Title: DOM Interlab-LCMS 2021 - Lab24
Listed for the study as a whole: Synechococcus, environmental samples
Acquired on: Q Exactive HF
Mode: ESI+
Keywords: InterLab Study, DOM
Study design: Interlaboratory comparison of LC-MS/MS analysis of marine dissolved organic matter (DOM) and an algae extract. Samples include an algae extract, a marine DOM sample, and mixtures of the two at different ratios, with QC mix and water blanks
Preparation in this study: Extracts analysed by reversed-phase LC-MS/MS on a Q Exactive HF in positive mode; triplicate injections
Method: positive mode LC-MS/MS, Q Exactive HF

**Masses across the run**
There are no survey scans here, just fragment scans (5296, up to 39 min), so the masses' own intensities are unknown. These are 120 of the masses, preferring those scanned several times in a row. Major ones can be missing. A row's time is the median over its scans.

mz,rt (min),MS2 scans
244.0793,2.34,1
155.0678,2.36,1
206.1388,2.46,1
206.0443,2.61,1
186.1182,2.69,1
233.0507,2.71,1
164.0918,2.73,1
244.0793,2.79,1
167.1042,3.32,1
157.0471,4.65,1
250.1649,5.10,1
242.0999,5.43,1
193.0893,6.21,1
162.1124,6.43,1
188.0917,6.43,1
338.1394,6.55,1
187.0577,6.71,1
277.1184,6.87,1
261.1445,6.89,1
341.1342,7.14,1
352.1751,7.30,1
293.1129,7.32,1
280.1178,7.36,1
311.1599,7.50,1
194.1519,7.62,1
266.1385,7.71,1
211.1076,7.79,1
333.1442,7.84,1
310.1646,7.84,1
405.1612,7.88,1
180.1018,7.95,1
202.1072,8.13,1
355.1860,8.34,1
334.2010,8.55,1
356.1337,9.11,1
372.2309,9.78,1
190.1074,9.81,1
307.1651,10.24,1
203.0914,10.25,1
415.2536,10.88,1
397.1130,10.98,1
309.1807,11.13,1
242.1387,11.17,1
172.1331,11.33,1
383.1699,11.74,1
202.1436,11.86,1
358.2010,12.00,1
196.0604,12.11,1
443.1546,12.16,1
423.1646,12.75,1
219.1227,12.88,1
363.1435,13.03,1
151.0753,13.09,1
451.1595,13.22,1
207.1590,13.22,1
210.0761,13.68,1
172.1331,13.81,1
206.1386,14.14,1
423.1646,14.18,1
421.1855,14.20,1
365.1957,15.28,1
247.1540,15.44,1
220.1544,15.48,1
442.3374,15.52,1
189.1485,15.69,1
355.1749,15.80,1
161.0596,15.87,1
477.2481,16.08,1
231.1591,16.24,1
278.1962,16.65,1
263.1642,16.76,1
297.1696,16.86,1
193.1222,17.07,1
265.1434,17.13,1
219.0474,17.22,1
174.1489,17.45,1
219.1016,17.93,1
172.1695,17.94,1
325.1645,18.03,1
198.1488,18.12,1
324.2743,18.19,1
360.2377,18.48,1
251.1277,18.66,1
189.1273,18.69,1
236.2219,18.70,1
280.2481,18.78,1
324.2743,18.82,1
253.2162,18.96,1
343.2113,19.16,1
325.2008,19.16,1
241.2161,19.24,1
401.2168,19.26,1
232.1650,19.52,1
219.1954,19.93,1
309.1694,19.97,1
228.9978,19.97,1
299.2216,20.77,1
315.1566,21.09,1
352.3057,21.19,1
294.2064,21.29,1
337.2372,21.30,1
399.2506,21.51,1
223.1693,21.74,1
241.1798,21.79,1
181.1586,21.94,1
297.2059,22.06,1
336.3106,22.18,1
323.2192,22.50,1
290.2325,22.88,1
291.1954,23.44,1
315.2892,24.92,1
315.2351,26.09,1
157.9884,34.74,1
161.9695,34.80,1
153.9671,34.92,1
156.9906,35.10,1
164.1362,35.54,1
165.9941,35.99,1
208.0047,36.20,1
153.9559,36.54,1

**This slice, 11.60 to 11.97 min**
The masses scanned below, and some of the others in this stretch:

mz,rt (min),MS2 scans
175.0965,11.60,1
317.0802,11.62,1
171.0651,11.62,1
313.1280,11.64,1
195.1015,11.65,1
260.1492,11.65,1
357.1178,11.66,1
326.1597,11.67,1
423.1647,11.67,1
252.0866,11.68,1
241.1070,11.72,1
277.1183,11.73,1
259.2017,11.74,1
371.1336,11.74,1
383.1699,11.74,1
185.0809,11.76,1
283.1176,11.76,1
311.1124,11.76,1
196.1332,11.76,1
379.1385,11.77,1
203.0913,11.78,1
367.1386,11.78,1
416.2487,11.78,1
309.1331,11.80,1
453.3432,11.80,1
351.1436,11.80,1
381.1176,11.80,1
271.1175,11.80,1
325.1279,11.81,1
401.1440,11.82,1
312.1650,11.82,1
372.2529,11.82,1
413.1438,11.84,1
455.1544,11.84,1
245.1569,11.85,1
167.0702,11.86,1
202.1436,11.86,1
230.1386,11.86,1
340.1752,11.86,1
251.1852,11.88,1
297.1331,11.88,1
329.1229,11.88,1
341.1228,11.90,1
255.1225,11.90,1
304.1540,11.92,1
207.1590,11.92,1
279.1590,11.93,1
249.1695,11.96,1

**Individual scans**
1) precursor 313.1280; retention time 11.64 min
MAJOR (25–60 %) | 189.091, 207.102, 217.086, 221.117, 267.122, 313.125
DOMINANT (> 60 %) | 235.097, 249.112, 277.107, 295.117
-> Likely formula C15H20O7 ([M+H]+, ion C15H21O7+).
Assigned peaks:
m/z 189.091 C12H13O2+
m/z 207.102 C12H15O3+
m/z 217.086 C13H13O3+
m/z 221.117 C13H17O3+
m/z 235.097 C13H15O4+
m/z 249.112 C14H17O4+
m/z 267.122 C14H19O5+
m/z 277.107 C15H17O5+
m/z 295.117 C15H19O6+
m/z 313.125 C15H21O7+ precursor

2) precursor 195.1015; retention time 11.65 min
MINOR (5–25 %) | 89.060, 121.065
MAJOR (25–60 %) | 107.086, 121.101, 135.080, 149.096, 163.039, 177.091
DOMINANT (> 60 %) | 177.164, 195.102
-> Ion formula C11H15O3+; adduct and structure open.
Assigned peaks:
m/z 107.086 C8H11+
m/z 121.065 C8H9O+
m/z 121.101 C9H13+
m/z 135.080 C9H11O+
m/z 149.096 C10H13O+
m/z 177.091 C11H13O2+
m/z 195.102 C11H15O3+ precursor

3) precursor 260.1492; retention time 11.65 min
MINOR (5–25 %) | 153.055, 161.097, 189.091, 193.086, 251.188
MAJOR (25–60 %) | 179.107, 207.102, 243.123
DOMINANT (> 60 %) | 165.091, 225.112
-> Ion formula C12H22NO5+; adduct and structure open.
Assigned peaks:
m/z 161.097 C11H13O+
m/z 165.091 C10H13O2+
m/z 179.107 C11H15O2+
m/z 189.091 C12H13O2+
m/z 193.086 C11H13O3+
m/z 207.102 C12H15O3+
m/z 225.112 C12H17O4+
m/z 243.123 C12H19O5+

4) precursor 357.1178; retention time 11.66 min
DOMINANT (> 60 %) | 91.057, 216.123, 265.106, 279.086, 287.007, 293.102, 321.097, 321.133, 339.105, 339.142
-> Likely formula C16H20O9 ([M+H]+, ion C16H21O9+).
Assigned peaks:
m/z 265.106 C14H17O5+
m/z 279.086 C14H15O6+
m/z 293.102 C15H17O6+
m/z 321.097 C16H17O7+

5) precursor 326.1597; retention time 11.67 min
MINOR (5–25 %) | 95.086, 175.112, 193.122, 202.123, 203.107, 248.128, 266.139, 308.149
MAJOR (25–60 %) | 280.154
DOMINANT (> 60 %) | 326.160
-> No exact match. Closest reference: 3-Pyrrolidineacetic acid, 2-carboxy-4-[(1Z,3E,5R)-5-carboxy-1-methyl-1,3-hexadien-1-yl]-, (2S,3S,4S)-, CC(=CC=CC(C)C(=O)O)C1CNC(C(=O)O)C1CC(=O)O ([M+H]+ 312.1442), shifted by +14.0157 (+CH2). So [M+H]+ of C16H23NO6. The formula is firmer than the structure.
Assigned peaks:
m/z 95.086 C7H11+
m/z 175.112 C12H15O+
m/z 193.122 C12H17O2+
m/z 202.123 C13H16NO+
m/z 203.107 C13H15O2+
m/z 248.128 C14H18NO3+
m/z 266.139 C14H20NO4+
m/z 280.154 C15H22NO4+
m/z 308.149 C16H22NO5+
m/z 326.160 C16H24NO6+ precursor

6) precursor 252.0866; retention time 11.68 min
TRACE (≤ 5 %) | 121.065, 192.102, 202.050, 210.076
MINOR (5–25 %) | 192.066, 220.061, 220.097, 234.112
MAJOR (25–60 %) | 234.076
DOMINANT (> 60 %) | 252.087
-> Ion formula C12H14NO5+; adduct and structure open.
Assigned peaks:
m/z 121.065 C8H9O+
m/z 192.066 C10H10NO3+
m/z 202.050 C11H8NO3+
m/z 210.076 C10H12NO4+
m/z 220.061 C11H10NO4+
m/z 234.076 C12H12NO4+
m/z 252.087 C12H14NO5+ precursor

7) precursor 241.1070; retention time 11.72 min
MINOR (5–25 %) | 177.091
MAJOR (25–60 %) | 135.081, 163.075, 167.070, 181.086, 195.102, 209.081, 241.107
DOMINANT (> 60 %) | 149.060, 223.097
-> Likely formula C12H16O5 ([M+H]+, ion C12H17O5+).
Assigned peaks:
m/z 135.081 C9H11O+
m/z 149.060 C9H9O2+
m/z 163.075 C10H11O2+
m/z 167.070 C9H11O3+
m/z 177.091 C11H13O2+
m/z 181.086 C10H13O3+
m/z 195.102 C11H15O3+
m/z 209.081 C11H13O4+
m/z 223.097 C12H15O4+
m/z 241.107 C12H17O5+ precursor

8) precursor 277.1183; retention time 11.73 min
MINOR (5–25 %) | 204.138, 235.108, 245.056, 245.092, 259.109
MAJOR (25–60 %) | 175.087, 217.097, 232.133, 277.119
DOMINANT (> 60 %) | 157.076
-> Ion formula C14H17N2O4+; adduct and structure open.
Assigned peaks:
m/z 157.076 C10H9N2+
m/z 175.087 C10H11N2O+
m/z 217.097 C12H13N2O2+
m/z 235.108 C12H15N2O3+
m/z 245.092 C13H13N2O3+
m/z 259.109 C14H15N2O3+
m/z 277.119 C14H17N2O4+ precursor

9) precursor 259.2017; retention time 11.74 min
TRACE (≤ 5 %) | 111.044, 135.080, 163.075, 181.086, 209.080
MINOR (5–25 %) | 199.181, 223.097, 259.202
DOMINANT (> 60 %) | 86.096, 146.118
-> [M+H]+ of C13H26N2O3; a weak lead is Leu-leu-ome, COC(=O)C(CC(C)C)NC(=O)C(N)CC(C)C or something close to it. Likely class: Carboxylic acids and derivatives.
Assigned peaks:
m/z 86.096 C5H12N+
m/z 146.118 C7H16NO2+
m/z 199.181 C11H23N2O+
m/z 259.202 C13H27N2O3+ precursor

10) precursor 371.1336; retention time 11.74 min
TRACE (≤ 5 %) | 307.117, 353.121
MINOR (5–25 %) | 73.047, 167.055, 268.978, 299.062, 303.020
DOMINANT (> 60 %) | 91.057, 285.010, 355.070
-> Reads as siloxane background ion.

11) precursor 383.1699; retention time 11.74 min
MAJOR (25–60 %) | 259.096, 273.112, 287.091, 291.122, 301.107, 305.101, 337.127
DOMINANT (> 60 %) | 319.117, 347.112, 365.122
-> Likely formula C19H26O8 ([M+H]+, ion C19H27O8+).
Assigned peaks:
m/z 273.112 C16H17O4+
m/z 287.091 C16H15O5+
m/z 291.122 C16H19O5+
m/z 301.107 C17H17O5+
m/z 305.101 C16H17O6+
m/z 319.117 C17H19O6+

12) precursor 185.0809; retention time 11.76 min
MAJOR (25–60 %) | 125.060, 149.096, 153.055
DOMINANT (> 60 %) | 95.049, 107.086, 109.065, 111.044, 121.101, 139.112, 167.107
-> Ion formula C9H13O4+; adduct and structure open.
Assigned peaks:
m/z 95.049 C6H7O+
m/z 107.086 C8H11+
m/z 109.065 C7H9O+
m/z 111.044 C6H7O2+
m/z 125.060 C7H9O2+
m/z 153.055 C8H9O3+

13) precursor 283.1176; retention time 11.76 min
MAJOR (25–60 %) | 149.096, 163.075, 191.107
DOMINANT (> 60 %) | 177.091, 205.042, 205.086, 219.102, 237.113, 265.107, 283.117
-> Ion formula C14H19O6+; adduct and structure open.
Assigned peaks:
m/z 149.096 C10H13O+
m/z 163.075 C10H11O2+
m/z 177.091 C11H13O2+
m/z 191.107 C12H15O2+
m/z 205.086 C12H13O3+
m/z 219.102 C13H15O3+
m/z 237.113 C13H17O4+
m/z 265.107 C14H17O5+
m/z 283.117 C14H19O6+ precursor

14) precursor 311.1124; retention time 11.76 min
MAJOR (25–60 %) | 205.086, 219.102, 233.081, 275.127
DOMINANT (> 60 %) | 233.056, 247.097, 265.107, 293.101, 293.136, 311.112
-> Likely formula C15H18O7 ([M+H]+, ion C15H19O7+).
Assigned peaks:
m/z 205.086 C12H13O3+
m/z 219.102 C13H15O3+
m/z 233.081 C13H13O4+
m/z 247.097 C14H15O4+
m/z 265.107 C14H17O5+
m/z 311.112 C15H19O7+ precursor

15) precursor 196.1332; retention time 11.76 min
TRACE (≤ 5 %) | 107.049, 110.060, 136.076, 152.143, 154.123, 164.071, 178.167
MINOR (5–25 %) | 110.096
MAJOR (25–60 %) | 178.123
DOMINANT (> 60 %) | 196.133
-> Ion formula C11H18NO2+; adduct and structure open.
Assigned peaks:
m/z 107.049 C7H7O+
m/z 110.060 C6H8NO+
m/z 110.096 C7H12N+
m/z 136.076 C8H10NO+
m/z 152.143 C10H18N+
m/z 154.123 C9H16NO+
m/z 178.123 C11H16NO+
m/z 196.133 C11H18NO2+ precursor

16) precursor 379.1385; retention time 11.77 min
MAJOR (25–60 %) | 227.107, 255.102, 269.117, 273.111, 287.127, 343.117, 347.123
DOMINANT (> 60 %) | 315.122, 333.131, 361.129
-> Neutral losses: 2 H2O to 343.117, CH2O2 + H2O to 315.122. No confident formula. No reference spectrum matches.

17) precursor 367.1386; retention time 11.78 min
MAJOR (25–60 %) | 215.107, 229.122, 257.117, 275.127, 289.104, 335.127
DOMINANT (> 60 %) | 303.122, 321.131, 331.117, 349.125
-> Likely formula C18H22O8 ([M+H]+, ion C18H23O8+).
Assigned peaks:
m/z 215.107 C14H15O2+
m/z 229.122 C15H17O2+
m/z 257.117 C16H17O3+
m/z 275.127 C16H19O4+
m/z 303.122 C17H19O5+

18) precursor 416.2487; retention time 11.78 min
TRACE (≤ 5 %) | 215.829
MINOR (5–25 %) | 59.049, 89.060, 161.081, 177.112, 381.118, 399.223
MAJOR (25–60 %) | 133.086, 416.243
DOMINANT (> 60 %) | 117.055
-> [M+NH4]+ of C17H34O10; a weak lead is COC(=O)COCCOCCOCCOCCOCCOCCOCCO or something close to it. Likely class: Carboxylic acids and derivatives.
Assigned peaks:
m/z 59.049 C3H7O+
m/z 89.060 C4H9O2+
m/z 117.055 C5H9O3+
m/z 133.086 C6H13O3+
m/z 161.081 C7H13O4+
m/z 177.112 C8H17O4+
m/z 399.223 C17H35O10+
Possible structures for C17H34O10 [M+NH4]+ (probability):
COC(=O)COCCOCCOCCOCCOCCOCCOCCO: 0.38
other: 0.62

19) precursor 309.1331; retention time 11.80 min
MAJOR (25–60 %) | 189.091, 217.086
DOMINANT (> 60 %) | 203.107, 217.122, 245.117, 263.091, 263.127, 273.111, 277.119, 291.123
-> Likely formula C16H20O6 ([M+H]+, ion C16H21O6+).
Assigned peaks:
m/z 189.091 C12H13O2+
m/z 203.107 C13H15O2+
m/z 217.086 C13H13O3+
m/z 217.122 C14H17O2+
m/z 245.117 C15H17O3+
m/z 263.091 C14H15O5+
m/z 291.123 C16H19O5+

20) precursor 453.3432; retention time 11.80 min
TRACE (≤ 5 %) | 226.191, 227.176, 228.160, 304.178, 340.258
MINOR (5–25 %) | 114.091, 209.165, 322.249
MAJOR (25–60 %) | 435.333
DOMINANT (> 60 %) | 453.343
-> Ion formula C24H45N4O4+; adduct and structure open.
Assigned peaks:
m/z 114.091 C6H12NO+
m/z 209.165 C12H21N2O+
m/z 226.191 C12H24N3O+
m/z 227.176 C12H23N2O2+
m/z 228.160 C12H22NO3+
m/z 322.249 C18H32N3O2+
m/z 435.333 C24H43N4O3+
m/z 453.343 C24H45N4O4+ precursor

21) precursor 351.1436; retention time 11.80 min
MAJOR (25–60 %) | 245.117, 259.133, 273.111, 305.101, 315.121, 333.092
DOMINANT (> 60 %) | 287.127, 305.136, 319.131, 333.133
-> Likely formula C18H22O7 ([M+H]+, ion C18H23O7+).
Assigned peaks:
m/z 245.117 C15H17O3+
m/z 259.133 C16H19O3+
m/z 287.127 C17H19O4+
m/z 305.101 C16H17O6+
m/z 333.133 C18H21O6+

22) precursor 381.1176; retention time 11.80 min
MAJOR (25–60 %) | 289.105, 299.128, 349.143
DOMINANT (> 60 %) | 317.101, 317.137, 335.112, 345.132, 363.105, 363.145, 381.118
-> Best ion formula, uncertain: C18H21O9+.
Assigned peaks:
m/z 317.101 C17H17O6+
m/z 335.112 C17H19O7+
m/z 381.118 C18H21O9+ precursor

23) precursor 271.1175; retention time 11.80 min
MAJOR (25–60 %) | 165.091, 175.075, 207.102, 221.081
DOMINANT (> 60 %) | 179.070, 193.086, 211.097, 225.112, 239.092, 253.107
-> Likely formula C13H18O6 ([M+H]+, ion C13H19O6+).
Assigned peaks:
m/z 165.091 C10H13O2+
m/z 175.075 C11H11O2+
m/z 179.070 C10H11O3+
m/z 193.086 C11H13O3+
m/z 207.102 C12H15O3+
m/z 211.097 C11H15O4+
m/z 221.081 C12H13O4+
m/z 225.112 C12H17O4+
m/z 239.092 C12H15O5+
m/z 253.107 C13H17O5+

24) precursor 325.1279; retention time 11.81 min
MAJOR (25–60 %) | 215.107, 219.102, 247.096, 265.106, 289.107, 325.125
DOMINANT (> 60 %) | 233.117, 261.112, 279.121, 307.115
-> Neutral losses: 2 H2O to 289.107, CH2O2 + H2O to 261.112. No confident formula. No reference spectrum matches.

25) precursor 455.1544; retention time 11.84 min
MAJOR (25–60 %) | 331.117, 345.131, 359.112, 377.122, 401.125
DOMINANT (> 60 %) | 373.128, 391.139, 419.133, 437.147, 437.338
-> Likely formula C21H26O11 ([M+H]+, ion C21H27O11+).
Assigned peaks:
m/z 331.117 C18H19O6+
m/z 359.112 C19H19O7+
m/z 373.128 C20H21O7+
m/z 391.139 C20H23O8+
m/z 419.133 C21H23O9+

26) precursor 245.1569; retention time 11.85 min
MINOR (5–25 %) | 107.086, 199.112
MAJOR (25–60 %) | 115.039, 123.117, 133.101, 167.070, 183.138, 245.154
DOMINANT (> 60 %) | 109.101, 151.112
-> Low-mass fragments fit 123.117 C9H15+, 109.101 C8H13+. Formula candidates: C13H25O2S+ 0.21. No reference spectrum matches.

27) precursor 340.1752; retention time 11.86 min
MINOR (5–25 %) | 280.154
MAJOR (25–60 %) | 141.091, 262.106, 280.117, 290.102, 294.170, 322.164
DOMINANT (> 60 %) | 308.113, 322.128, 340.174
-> Ion formula C17H26NO6+; adduct and structure open.
Assigned peaks:
m/z 141.091 C8H13O2+
m/z 280.117 C14H18NO5+
m/z 280.154 C15H22NO4+
m/z 294.170 C16H24NO4+
m/z 340.174 C17H26NO6+ precursor

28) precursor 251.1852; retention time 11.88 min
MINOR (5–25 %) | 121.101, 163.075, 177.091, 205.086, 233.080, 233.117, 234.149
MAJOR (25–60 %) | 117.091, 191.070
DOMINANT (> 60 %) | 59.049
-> [M+H]+ of C12H26O5; best candidate, uncertain: Tetrapropylene glycol, CC(O)COC(C)COC(C)COC(C)CO.

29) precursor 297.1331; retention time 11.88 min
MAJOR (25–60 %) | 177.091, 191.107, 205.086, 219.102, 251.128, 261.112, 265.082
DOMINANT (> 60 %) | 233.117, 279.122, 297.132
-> Likely formula C15H20O6 ([M+H]+, ion C15H21O6+).
Assigned peaks:
m/z 177.091 C11H13O2+
m/z 191.107 C12H15O2+
m/z 205.086 C12H13O3+
m/z 219.102 C13H15O3+
m/z 233.117 C14H17O3+
m/z 251.128 C14H19O4+
m/z 261.112 C15H17O4+
m/z 297.132 C15H21O6+ precursor

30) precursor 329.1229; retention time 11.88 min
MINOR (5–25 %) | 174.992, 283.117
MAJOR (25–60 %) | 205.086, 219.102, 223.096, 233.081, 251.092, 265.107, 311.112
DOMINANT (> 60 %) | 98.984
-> Likely formula C15H20O8 ([M+H]+, ion C15H21O8+).
Assigned peaks:
m/z 205.086 C12H13O3+
m/z 219.102 C13H15O3+
m/z 223.096 C12H15O4+
m/z 233.081 C13H13O4+
m/z 251.092 C13H15O5+
m/z 265.107 C14H17O5+
m/z 283.117 C14H19O6+
m/z 311.112 C15H19O7+

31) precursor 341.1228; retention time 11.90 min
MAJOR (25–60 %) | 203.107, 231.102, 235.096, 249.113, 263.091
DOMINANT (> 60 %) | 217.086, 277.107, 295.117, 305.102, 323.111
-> Likely formula C16H20O8 ([M+H]+, ion C16H21O8+).
Assigned peaks:
m/z 203.107 C13H15O2+
m/z 217.086 C13H13O3+
m/z 231.102 C14H15O3+
m/z 235.096 C13H15O4+
m/z 249.113 C14H17O4+
m/z 263.091 C14H15O5+
m/z 277.107 C15H17O5+
m/z 295.117 C15H19O6+
m/z 305.102 C16H17O6+

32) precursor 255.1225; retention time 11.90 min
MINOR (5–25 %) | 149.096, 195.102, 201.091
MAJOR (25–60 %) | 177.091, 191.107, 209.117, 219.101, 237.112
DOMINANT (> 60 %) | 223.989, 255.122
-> Likely formula C13H18O5 ([M+H]+, ion C13H19O5+).
Assigned peaks:
m/z 149.096 C10H13O+
m/z 177.091 C11H13O2+
m/z 191.107 C12H15O2+
m/z 195.102 C11H15O3+
m/z 201.091 C13H13O2+
m/z 209.117 C12H17O3+
m/z 219.101 C13H15O3+
m/z 237.112 C13H17O4+
m/z 255.122 C13H19O5+ precursor

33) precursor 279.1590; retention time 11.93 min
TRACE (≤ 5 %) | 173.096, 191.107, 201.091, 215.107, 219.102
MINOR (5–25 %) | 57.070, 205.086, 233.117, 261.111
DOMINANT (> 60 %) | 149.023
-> [M+H]+ of C16H22O4; probably Dibutyl phthalate, CCCCOC(=O)c1ccccc1C(=O)OCCCC or a near isomer. Likely class: Benzene and substituted derivatives.
Assigned peaks:
m/z 57.070 C4H9+
m/z 149.023 C8H5O3+
m/z 205.086 C12H13O3+
m/z 215.107 C14H15O2+
m/z 219.102 C13H15O3+
m/z 233.117 C14H17O3+

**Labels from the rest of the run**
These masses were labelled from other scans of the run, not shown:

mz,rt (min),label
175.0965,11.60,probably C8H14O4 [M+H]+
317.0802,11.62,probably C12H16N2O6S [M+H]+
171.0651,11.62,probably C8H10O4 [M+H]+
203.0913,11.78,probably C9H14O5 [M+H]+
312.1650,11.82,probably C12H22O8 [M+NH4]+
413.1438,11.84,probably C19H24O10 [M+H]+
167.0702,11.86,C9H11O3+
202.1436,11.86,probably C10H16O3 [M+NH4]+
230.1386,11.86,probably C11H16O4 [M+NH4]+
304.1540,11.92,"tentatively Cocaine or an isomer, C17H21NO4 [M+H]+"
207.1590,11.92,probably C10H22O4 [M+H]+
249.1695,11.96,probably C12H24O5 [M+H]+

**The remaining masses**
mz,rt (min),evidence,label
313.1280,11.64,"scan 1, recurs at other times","probably C15H20O7 [M+H]+ (perhaps background, or a peak's tail)"
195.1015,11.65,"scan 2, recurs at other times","C11H15O3+ (perhaps background, or a peak's tail)"
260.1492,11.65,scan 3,C12H22NO5+
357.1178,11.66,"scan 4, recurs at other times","probably C16H20O9 [M+H]+ (perhaps background, or a peak's tail)"
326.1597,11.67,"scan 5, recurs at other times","probably C16H23NO6 [M+H]+ (perhaps background, or a peak's tail)"
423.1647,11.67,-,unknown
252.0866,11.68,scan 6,C12H14NO5+
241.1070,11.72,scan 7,probably C12H16O5 [M+H]+
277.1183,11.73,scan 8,C14H17N2O4+
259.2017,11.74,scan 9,"tentatively Leu-leu-ome or an isomer, C13H26N2O3 [M+H]+"
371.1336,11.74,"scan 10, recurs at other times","probably a siloxane background ion (perhaps background, or a peak's tail)"
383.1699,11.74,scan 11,probably C19H26O8 [M+H]+
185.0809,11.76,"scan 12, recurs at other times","C9H13O4+ (perhaps background, or a peak's tail)"
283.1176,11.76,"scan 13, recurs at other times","C14H19O6+ (perhaps background, or a peak's tail)"
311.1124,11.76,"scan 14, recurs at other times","probably C15H18O7 [M+H]+ (perhaps background, or a peak's tail)"
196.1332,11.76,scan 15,C11H18NO2+
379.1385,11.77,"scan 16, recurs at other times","unknown (perhaps background, or a peak's tail)"
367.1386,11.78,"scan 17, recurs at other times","probably C18H22O8 [M+H]+ (perhaps background, or a peak's tail)"
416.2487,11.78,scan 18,"tentatively COC(=O)COCCOCCOCCOCCOCCOCCOCCO or an isomer, C17H34O10 [M+NH4]+, usually a lab contaminant"
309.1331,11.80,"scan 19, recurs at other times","probably C16H20O6 [M+H]+ (perhaps background, or a peak's tail)"
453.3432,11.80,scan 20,C24H45N4O4+
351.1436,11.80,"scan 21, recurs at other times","probably C18H22O7 [M+H]+ (perhaps background, or a peak's tail)"
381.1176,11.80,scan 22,tentatively C18H21O9+
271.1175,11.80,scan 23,probably C13H18O6 [M+H]+
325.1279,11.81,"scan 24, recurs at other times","unknown (perhaps background, or a peak's tail)"
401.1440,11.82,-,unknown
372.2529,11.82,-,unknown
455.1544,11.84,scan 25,probably C21H26O11 [M+H]+
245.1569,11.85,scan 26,unknown
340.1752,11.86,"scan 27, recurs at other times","C17H26NO6+ (perhaps background, or a peak's tail)"
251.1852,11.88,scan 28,"tentatively Tetrapropylene glycol, C12H26O5 [M+H]+, usually a lab contaminant"
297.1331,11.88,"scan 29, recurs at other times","probably C15H20O6 [M+H]+ (perhaps background, or a peak's tail)"
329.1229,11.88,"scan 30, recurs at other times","probably C15H20O8 [M+H]+ (perhaps background, or a peak's tail)"
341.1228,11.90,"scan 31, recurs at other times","probably C16H20O8 [M+H]+ (perhaps background, or a peak's tail)"
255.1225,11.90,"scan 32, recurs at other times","probably C13H18O5 [M+H]+ (perhaps background, or a peak's tail)"
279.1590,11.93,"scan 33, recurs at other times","likely Dibutyl phthalate or an isomer, C16H22O4 [M+H]+, usually a lab contaminant (perhaps background, or a peak's tail)"